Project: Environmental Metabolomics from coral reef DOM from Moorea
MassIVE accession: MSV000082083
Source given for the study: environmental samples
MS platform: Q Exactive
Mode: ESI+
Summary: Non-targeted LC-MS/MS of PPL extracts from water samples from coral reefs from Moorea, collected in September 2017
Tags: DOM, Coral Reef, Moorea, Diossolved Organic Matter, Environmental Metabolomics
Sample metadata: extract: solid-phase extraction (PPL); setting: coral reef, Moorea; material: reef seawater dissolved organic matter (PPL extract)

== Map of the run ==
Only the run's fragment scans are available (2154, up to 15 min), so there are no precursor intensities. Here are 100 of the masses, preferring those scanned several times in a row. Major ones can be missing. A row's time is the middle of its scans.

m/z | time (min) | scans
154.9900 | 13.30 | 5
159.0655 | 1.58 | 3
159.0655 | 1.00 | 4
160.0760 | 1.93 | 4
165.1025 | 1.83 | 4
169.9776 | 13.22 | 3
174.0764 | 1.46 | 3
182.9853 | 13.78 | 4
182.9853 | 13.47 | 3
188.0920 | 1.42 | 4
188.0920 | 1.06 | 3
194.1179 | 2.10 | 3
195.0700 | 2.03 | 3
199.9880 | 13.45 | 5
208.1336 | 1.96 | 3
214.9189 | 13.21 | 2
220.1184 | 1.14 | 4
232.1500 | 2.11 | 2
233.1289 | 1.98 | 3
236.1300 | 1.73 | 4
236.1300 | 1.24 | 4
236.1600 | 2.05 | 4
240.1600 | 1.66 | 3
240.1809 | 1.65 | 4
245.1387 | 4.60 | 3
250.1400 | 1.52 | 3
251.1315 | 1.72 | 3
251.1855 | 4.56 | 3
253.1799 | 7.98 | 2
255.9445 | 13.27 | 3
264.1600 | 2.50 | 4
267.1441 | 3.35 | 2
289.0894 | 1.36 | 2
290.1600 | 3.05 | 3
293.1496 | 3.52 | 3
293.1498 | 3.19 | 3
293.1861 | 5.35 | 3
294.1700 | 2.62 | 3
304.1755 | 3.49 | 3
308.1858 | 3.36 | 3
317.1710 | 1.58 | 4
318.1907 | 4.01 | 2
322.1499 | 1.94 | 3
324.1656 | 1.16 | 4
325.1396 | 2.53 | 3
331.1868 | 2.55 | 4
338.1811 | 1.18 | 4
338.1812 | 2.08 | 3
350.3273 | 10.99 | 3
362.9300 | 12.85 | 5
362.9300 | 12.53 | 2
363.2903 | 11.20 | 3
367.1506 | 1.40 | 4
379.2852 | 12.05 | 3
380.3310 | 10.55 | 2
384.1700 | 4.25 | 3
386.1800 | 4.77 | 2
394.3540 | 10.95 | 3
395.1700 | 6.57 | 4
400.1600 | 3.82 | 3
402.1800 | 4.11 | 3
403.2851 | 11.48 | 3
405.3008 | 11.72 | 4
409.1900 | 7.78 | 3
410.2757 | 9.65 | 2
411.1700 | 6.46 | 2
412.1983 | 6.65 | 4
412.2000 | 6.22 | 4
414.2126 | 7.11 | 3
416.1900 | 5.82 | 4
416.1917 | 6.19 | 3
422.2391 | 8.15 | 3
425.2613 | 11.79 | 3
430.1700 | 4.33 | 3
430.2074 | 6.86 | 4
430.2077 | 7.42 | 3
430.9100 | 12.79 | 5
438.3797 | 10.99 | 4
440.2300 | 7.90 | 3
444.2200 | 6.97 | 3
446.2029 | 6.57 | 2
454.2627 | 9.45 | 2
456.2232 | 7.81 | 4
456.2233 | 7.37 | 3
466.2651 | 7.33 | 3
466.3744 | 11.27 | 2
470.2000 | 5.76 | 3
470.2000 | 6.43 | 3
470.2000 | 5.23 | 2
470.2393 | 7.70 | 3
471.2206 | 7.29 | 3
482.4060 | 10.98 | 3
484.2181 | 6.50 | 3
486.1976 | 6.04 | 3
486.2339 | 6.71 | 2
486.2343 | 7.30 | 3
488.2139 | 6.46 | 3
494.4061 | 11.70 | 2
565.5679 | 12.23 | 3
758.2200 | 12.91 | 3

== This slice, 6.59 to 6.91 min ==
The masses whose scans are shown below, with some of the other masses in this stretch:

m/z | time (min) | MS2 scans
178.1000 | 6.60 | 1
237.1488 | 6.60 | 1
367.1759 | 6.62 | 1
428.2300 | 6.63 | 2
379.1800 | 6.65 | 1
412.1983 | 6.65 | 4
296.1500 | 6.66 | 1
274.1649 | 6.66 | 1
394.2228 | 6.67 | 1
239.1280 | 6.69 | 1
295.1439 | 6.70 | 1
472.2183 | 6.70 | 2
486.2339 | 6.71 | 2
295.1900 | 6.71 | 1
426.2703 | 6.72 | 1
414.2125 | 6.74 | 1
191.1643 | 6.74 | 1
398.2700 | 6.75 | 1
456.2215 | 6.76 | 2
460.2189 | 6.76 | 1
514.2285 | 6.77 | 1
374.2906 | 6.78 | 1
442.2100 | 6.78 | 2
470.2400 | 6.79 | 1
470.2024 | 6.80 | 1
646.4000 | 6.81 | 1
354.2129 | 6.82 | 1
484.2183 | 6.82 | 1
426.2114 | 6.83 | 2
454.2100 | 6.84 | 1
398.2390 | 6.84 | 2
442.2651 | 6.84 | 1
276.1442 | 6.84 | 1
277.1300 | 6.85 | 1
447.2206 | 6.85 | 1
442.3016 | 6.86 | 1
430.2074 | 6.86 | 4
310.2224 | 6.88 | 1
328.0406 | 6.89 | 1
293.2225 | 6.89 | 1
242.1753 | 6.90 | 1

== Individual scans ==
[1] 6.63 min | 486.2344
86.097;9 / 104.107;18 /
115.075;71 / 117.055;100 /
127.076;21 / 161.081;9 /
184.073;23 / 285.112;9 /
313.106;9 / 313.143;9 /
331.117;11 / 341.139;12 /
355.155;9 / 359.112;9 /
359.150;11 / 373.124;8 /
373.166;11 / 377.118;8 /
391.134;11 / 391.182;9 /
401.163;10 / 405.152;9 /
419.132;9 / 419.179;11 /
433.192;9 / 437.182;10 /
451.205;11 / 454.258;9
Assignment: C23H36NO10+; most likely C23H32O10 as [M+NH4]+. No structure assigned. This scan alone may not settle the call.
Peak formulas, by exact mass:
m/z 115.075 C6H11O2+
m/z 117.055 C5H9O3+
m/z 127.076 C7H11O2+
m/z 161.081 C7H13O4+
m/z 341.139 C20H21O5+
m/z 355.155 C21H23O5+
m/z 359.150 C20H23O6+
m/z 373.166 C21H25O6+
m/z 419.179 C18H29NO10+•
m/z 437.182 C22H29O9+

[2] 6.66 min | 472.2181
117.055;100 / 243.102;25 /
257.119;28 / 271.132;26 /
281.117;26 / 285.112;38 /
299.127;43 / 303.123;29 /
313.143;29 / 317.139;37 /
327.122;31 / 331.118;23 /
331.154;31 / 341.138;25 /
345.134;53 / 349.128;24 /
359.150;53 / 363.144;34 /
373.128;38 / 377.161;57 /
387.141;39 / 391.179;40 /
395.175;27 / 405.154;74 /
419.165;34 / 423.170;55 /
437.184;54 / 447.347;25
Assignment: C22H34NO10+; most likely C22H30O10 as [M+NH4]+. No structure assigned.
Peak formulas, by exact mass:
m/z 117.055 C5H9O3+
m/z 243.102 C15H15O3+
m/z 313.143 C19H21O4+
m/z 331.154 C19H23O5+
m/z 341.138 C20H21O5+
m/z 345.134 C19H21O6+
m/z 359.150 C20H23O6+
m/z 363.144 C19H23O7+
m/z 373.128 C20H21O7+
m/z 377.161 C20H25O7+
m/z 405.154 C21H25O8+

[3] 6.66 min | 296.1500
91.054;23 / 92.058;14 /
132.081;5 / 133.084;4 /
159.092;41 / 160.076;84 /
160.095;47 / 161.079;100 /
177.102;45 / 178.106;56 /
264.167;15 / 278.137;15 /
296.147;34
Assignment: By mass alone: 159.092 C10H11N2+, 91.054 C7H7+. Possible markers: 159.092 (tryptophan immonium), 91.054 (benzyl or tropylium).

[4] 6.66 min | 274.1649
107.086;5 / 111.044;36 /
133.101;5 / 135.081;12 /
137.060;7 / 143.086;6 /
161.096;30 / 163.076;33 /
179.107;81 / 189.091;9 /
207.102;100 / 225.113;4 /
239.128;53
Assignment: C13H24NO5+; most likely C13H20O5 as [M+NH4]+. No structure assigned.
Peak formulas, by exact mass:
m/z 107.086 C8H11+
m/z 111.044 C6H7O2+
m/z 133.101 C10H13+
m/z 135.081 C9H11O+
m/z 137.060 C8H9O2+
m/z 143.086 C11H11+
m/z 161.096 C11H13O+
m/z 163.076 C10H11O2+
m/z 179.107 C11H15O2+
m/z 189.091 C12H13O2+
m/z 207.102 C12H15O3+
m/z 225.113 C12H17O4+
m/z 239.128 C13H19O4+

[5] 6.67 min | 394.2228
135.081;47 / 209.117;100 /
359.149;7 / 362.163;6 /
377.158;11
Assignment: Likely Bisphenol A bis(2,3-dihydroxypropyl) ether, CC(C)(c1ccc(OCC(O)CO)cc1)c1ccc(OCC(O)CO)cc1 or a close isomer (C21H28O6, [M+NH4]+).
Possible structures for C21H28O6 [M+NH4]+ (probability):
Bisphenol A bis(2,3-dihydroxypropyl) ether, CC(C)(c1ccc(OCC(O)CO)cc1)c1ccc(OCC(O)CO)cc1, p=43%
other, p=57%
Peak formulas, by exact mass:
m/z 135.081 C9H11O+
m/z 209.117 C12H17O3+

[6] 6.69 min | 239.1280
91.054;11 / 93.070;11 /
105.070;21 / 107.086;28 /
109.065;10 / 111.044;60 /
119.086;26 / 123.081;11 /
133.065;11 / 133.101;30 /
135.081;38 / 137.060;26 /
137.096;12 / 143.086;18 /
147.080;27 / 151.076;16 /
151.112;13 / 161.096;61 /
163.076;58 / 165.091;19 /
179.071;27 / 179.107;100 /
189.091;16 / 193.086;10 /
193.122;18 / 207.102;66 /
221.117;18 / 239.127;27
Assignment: Appears at about the same time as scan 4, and the two masses fit one molecule, C13H20O5, as [M+NH4]+ there and [M+H-H2O]+ here. That would make the ion C13H19O4+.
Peak formulas, by exact mass:
m/z 91.054 C7H7+
m/z 93.070 C7H9+
m/z 105.070 C8H9+
m/z 107.086 C8H11+
m/z 109.065 C7H9O+
m/z 111.044 C6H7O2+
m/z 119.086 C9H11+
m/z 123.081 C8H11O+
m/z 133.065 C9H9O+
m/z 133.101 C10H13+
m/z 135.081 C9H11O+
m/z 137.060 C8H9O2+
m/z 137.096 C9H13O+
m/z 143.086 C11H11+
m/z 147.080 C10H11O+
m/z 151.076 C9H11O2+
m/z 151.112 C10H15O+
m/z 161.096 C11H13O+
m/z 163.076 C10H11O2+
m/z 165.091 C10H13O2+
m/z 179.071 C10H11O3+
m/z 179.107 C11H15O2+
m/z 189.091 C12H13O2+
m/z 193.086 C11H13O3+
m/z 193.122 C12H17O2+
m/z 207.102 C12H15O3+
m/z 221.117 C13H17O3+
m/z 239.127 C13H19O4+ precursor

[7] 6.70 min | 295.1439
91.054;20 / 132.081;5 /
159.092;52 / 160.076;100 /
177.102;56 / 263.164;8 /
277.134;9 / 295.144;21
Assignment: C18H19N2O2+; most likely C18H18N2O2 as [M+H]+. No structure assigned.
Possible structures for C18H18N2O2 [M+H]+ (probability):
O=C(Cc1ccccc1)NCCc1c[nH]c2ccc(O)cc12 (in silico), p=6%
N-[2-(2-oxo-1,3-dihydroindol-3-yl)ethyl]-2-phenylacetamide, O=C(Cc1ccccc1)NCCC1C(=O)Nc2ccccc21, p=4%
other, p=90%
Peak formulas, by exact mass:
m/z 91.054 C7H7+
m/z 132.081 C9H10N+
m/z 159.092 C10H11N2+
m/z 160.076 C10H10NO+
m/z 177.102 C10H13N2O+
m/z 277.134 C18H17N2O+
m/z 295.144 C18H19N2O2+ precursor

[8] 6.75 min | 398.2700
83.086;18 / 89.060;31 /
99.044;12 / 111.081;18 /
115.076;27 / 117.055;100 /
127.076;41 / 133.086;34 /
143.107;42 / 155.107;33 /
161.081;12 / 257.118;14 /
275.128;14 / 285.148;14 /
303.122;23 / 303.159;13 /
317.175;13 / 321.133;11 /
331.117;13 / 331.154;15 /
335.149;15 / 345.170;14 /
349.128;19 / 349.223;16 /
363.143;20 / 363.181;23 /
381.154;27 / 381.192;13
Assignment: By mass alone: 161.081 C7H13O4+, 155.107 C9H15O2+, 143.107 C8H15O2+, 133.086 C6H13O3+, 127.076 C7H11O2+, 117.055 C5H9O3+, 115.076 C6H11O2+, 111.081 C7H11O+, 99.044 C5H7O2+, 89.060 C4H9O2+, 83.086 C6H11+. Possible markers: 133.086 (polyethylene glycol unit), 89.060 (polyethylene glycol unit).

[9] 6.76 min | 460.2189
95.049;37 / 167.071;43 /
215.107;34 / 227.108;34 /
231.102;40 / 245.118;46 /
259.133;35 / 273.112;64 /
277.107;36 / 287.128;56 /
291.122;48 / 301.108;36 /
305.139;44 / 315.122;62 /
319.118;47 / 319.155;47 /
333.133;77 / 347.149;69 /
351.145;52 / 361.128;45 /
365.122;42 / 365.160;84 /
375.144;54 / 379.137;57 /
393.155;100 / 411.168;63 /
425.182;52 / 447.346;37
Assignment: C21H34NO10+; most likely C21H30O10 as [M+NH4]+. No structure assigned.
Peak formulas, by exact mass:
m/z 95.049 C6H7O+
m/z 167.071 C9H11O3+
m/z 215.107 C14H15O2+
m/z 227.108 C15H15O2+
m/z 231.102 C14H15O3+
m/z 245.118 C15H17O3+
m/z 315.122 C18H19O5+
m/z 319.155 C18H23O5+
m/z 333.133 C18H21O6+
m/z 347.149 C19H23O6+
m/z 351.145 C18H23O7+
m/z 361.128 C19H21O7+
m/z 365.160 C19H25O7+
m/z 375.144 C20H23O7+
m/z 393.155 C20H25O8+
m/z 425.182 C21H29O9+

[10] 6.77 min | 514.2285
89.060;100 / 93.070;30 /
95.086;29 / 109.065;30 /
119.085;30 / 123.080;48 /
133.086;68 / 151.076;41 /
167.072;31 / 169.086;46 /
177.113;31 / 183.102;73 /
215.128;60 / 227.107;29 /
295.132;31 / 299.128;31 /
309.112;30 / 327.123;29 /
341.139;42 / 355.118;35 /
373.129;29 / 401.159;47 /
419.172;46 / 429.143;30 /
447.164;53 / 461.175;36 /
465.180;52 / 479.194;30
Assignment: C24H36NO11+; most likely C24H32O11 as [M+NH4]+. No structure assigned. This scan alone may not settle the call.
Peak formulas, by exact mass:
m/z 89.060 C4H9O2+
m/z 93.070 C7H9+
m/z 95.086 C7H11+
m/z 109.065 C7H9O+
m/z 119.085 C9H11+
m/z 123.080 C8H11O+
m/z 133.086 C6H13O3+
m/z 151.076 C9H11O2+
m/z 169.086 C9H13O3+
m/z 177.113 C8H17O4+
m/z 183.102 C10H15O3+
m/z 215.128 C11H19O4+
m/z 227.107 C15H15O2+
m/z 447.164 C23H27O9+

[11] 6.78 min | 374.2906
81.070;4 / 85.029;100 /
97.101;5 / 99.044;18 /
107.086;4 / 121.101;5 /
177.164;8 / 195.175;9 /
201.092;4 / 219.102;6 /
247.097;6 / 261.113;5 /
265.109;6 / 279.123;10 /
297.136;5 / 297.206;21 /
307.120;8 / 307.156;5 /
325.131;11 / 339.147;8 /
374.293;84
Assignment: Level 3: CAR 13:0;O | C20H39NO5 | [M+H]+. The places of the oxygens and of any double bond are not determined.
Peak formulas, by exact mass:
m/z 81.070 C6H9+
m/z 85.029 C4H5O2+
m/z 97.101 C7H13+
m/z 99.044 C5H7O2+
m/z 107.086 C8H11+
m/z 121.101 C9H13+
m/z 177.164 C13H21+
m/z 195.175 C13H23O+
m/z 297.206 C17H29O4+
m/z 374.293 C20H40NO5+ precursor

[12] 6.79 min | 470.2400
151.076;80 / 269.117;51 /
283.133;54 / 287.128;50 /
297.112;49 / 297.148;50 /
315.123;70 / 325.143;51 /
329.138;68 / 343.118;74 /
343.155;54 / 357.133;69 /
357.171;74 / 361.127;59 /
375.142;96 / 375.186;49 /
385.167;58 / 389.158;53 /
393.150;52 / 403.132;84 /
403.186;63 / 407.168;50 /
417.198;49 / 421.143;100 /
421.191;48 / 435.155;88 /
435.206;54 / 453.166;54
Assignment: C23H36NO9+; most likely C23H32O9 as [M+NH4]+. No structure assigned.

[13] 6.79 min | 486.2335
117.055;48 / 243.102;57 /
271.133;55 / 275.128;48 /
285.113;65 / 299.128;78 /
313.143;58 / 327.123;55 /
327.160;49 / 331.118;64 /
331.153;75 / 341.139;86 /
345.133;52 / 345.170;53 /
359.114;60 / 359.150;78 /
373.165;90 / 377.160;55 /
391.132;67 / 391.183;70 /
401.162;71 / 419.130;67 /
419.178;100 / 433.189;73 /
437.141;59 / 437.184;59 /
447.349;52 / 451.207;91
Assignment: Composition C23H36NO10+; not identified further.

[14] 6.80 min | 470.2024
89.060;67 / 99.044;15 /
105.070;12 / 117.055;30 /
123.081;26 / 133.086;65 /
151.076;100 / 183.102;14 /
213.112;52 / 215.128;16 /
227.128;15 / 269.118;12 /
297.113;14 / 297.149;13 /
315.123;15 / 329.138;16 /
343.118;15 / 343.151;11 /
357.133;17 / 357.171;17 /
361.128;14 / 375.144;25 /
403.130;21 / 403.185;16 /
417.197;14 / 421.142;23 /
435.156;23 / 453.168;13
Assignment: C22H32NO10+; most likely C22H28O10 as [M+NH4]+. No structure assigned. This scan alone may not settle the call.
Peak formulas, by exact mass:
m/z 89.060 C4H9O2+
m/z 99.044 C5H7O2+
m/z 105.070 C8H9+
m/z 117.055 C5H9O3+
m/z 123.081 C8H11O+
m/z 133.086 C6H13O3+
m/z 151.076 C9H11O2+
m/z 183.102 C10H15O3+
m/z 213.112 C11H17O4+
m/z 215.128 C11H19O4+
m/z 227.128 C12H19O4+
m/z 297.149 C19H21O3+
m/z 329.138 C19H21O5+
m/z 343.118 C19H19O6+
m/z 357.171 C21H25O5+
m/z 361.128 C19H21O7+
m/z 375.144 C20H23O7+
m/z 403.185 C18H29NO9+•

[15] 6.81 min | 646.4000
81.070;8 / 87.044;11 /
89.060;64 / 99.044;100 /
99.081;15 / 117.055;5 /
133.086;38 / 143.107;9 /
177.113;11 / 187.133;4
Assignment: C29H60NO14+; most likely C29H56O14 as [M+NH4]+. No structure assigned.
Possible structures for C29H56O14 [M+NH4]+ (probability):
C#CCOCCOCCOCCOCCOCCOCCOCCOCCOCCOCCOCCOCCOCCO, p=21%
other, p=79%
Peak formulas, by exact mass:
m/z 81.070 C6H9+
m/z 87.044 C4H7O2+
m/z 89.060 C4H9O2+
m/z 99.044 C5H7O2+
m/z 99.081 C6H11O+
m/z 117.055 C5H9O3+
m/z 133.086 C6H13O3+
m/z 143.107 C8H15O2+
m/z 177.113 C8H17O4+
m/z 187.133 C10H19O3+

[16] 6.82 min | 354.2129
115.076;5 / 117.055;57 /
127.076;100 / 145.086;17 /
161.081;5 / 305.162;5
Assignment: C15H32NO8+; most likely C15H28O8 as [M+NH4]+. No structure assigned.
Peak formulas, by exact mass:
m/z 115.076 C6H11O2+
m/z 117.055 C5H9O3+
m/z 127.076 C7H11O2+
m/z 145.086 C7H13O3+
m/z 161.081 C7H13O4+

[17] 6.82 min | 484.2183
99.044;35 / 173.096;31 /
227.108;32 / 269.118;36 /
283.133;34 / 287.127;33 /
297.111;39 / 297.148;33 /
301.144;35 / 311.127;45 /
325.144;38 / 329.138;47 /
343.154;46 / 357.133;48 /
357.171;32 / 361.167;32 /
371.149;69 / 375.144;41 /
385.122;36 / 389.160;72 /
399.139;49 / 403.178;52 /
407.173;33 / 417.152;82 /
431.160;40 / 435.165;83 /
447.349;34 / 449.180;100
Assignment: C23H34NO10+; most likely C23H30O10 as [M+NH4]+. No structure assigned.

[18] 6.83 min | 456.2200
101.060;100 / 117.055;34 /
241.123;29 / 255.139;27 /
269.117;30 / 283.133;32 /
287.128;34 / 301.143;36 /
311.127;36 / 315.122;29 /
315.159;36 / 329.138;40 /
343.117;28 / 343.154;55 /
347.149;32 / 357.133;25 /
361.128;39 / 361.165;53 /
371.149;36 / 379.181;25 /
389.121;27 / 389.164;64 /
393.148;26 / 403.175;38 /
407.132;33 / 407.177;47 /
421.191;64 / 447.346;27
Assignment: By mass alone: 117.055 C5H9O3+, 101.060 C5H9O2+.

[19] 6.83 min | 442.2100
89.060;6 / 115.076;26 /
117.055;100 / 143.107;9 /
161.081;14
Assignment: By mass alone: 161.081 C7H13O4+, 143.107 C8H15O2+, 117.055 C5H9O3+, 115.076 C6H11O2+, 89.060 C4H9O2+.

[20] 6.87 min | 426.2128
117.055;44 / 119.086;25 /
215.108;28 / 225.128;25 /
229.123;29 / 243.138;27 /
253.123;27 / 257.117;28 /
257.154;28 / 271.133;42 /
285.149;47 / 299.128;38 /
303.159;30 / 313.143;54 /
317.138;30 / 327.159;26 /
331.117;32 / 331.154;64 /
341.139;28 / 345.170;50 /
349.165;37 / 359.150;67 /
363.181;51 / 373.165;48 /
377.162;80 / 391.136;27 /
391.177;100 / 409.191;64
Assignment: C21H32NO8+; most likely C21H28O8 as [M+NH4]+. No structure assigned.
Peak formulas, by exact mass:
m/z 117.055 C5H9O3+
m/z 119.086 C9H11+
m/z 215.108 C14H15O2+
m/z 225.128 C16H17O+
m/z 229.123 C15H17O2+
m/z 243.138 C16H19O2+
m/z 257.154 C17H21O2+
m/z 285.149 C18H21O3+
m/z 299.128 C18H19O4+
m/z 303.159 C18H23O4+
m/z 313.143 C19H21O4+
m/z 317.138 C18H21O5+
m/z 327.159 C20H23O4+
m/z 331.117 C18H19O6+
m/z 331.154 C19H23O5+
m/z 341.139 C20H21O5+
m/z 345.170 C20H25O5+
m/z 349.165 C19H25O6+
m/z 359.150 C20H23O6+
m/z 363.181 C20H27O6+
m/z 373.165 C21H25O6+

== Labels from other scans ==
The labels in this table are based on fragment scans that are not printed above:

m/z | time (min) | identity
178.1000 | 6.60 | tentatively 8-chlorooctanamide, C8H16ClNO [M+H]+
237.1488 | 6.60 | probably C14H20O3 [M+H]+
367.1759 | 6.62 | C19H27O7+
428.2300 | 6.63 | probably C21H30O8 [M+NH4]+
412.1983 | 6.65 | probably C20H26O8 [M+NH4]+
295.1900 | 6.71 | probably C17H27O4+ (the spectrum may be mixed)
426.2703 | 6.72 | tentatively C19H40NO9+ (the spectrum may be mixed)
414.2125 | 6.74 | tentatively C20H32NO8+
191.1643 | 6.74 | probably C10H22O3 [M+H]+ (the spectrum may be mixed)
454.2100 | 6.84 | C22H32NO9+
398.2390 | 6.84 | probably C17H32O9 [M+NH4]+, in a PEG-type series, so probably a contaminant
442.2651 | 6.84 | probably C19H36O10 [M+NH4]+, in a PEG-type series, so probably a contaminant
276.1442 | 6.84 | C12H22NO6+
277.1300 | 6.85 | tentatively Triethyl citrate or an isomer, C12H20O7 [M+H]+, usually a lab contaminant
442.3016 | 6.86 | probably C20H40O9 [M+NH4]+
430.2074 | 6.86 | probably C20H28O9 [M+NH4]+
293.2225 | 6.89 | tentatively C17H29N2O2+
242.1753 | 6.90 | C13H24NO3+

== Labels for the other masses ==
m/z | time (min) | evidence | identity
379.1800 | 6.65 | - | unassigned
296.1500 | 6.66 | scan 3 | unassigned
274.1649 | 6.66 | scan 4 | probably C13H20O5 [M+NH4]+
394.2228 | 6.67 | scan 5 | likely Bisphenol A bis(2,3-dihydroxypropyl) ether or an isomer, C21H28O6 [M+NH4]+, usually a lab contaminant
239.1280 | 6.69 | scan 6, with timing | probably [M+H-H2O]+ of the molecule that gives 274.1649 (C13H20O5)
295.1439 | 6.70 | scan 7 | probably C18H18N2O2 [M+H]+
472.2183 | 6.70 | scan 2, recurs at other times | probably C22H30O10 [M+NH4]+ (perhaps background, or a peak's tail)
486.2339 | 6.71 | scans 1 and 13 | probably C23H32O10 [M+NH4]+
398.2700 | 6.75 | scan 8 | unassigned
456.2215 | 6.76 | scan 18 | unassigned
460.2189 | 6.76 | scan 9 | probably C21H30O10 [M+NH4]+
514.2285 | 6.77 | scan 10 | probably C24H32O11 [M+NH4]+
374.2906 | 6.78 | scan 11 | CAR 13:0;O, C20H39NO5 [M+H]+
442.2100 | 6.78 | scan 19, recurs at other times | unassigned (perhaps background, or a peak's tail)
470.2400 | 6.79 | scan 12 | probably C23H32O9 [M+NH4]+
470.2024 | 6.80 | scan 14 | probably C22H28O10 [M+NH4]+
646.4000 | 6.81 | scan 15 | probably C29H56O14 [M+NH4]+
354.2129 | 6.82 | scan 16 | probably C15H28O8 [M+NH4]+, in a PEG-type series, so probably a contaminant
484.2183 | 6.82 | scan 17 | probably C23H30O10 [M+NH4]+
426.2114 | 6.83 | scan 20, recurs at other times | probably C21H28O8 [M+NH4]+ (perhaps background, or a peak's tail)
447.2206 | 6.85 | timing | probably [M+Na]+ of the molecule that gives 442.2651 (C19H36O10), in a PEG-type series, so probably a contaminant
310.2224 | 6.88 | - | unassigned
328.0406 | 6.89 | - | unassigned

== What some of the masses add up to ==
- At 6.66 min, 2 masses probably come from one molecule, C13H20O5: 274.1649 [M+NH4]+ and 239.1280 [M+H-H2O]+.
- At 6.84 min, 2 masses probably come from one molecule, C19H36O10, in a PEG-type series, so probably a contaminant: 442.2651 [M+NH4]+ and 447.2206 [M+Na]+.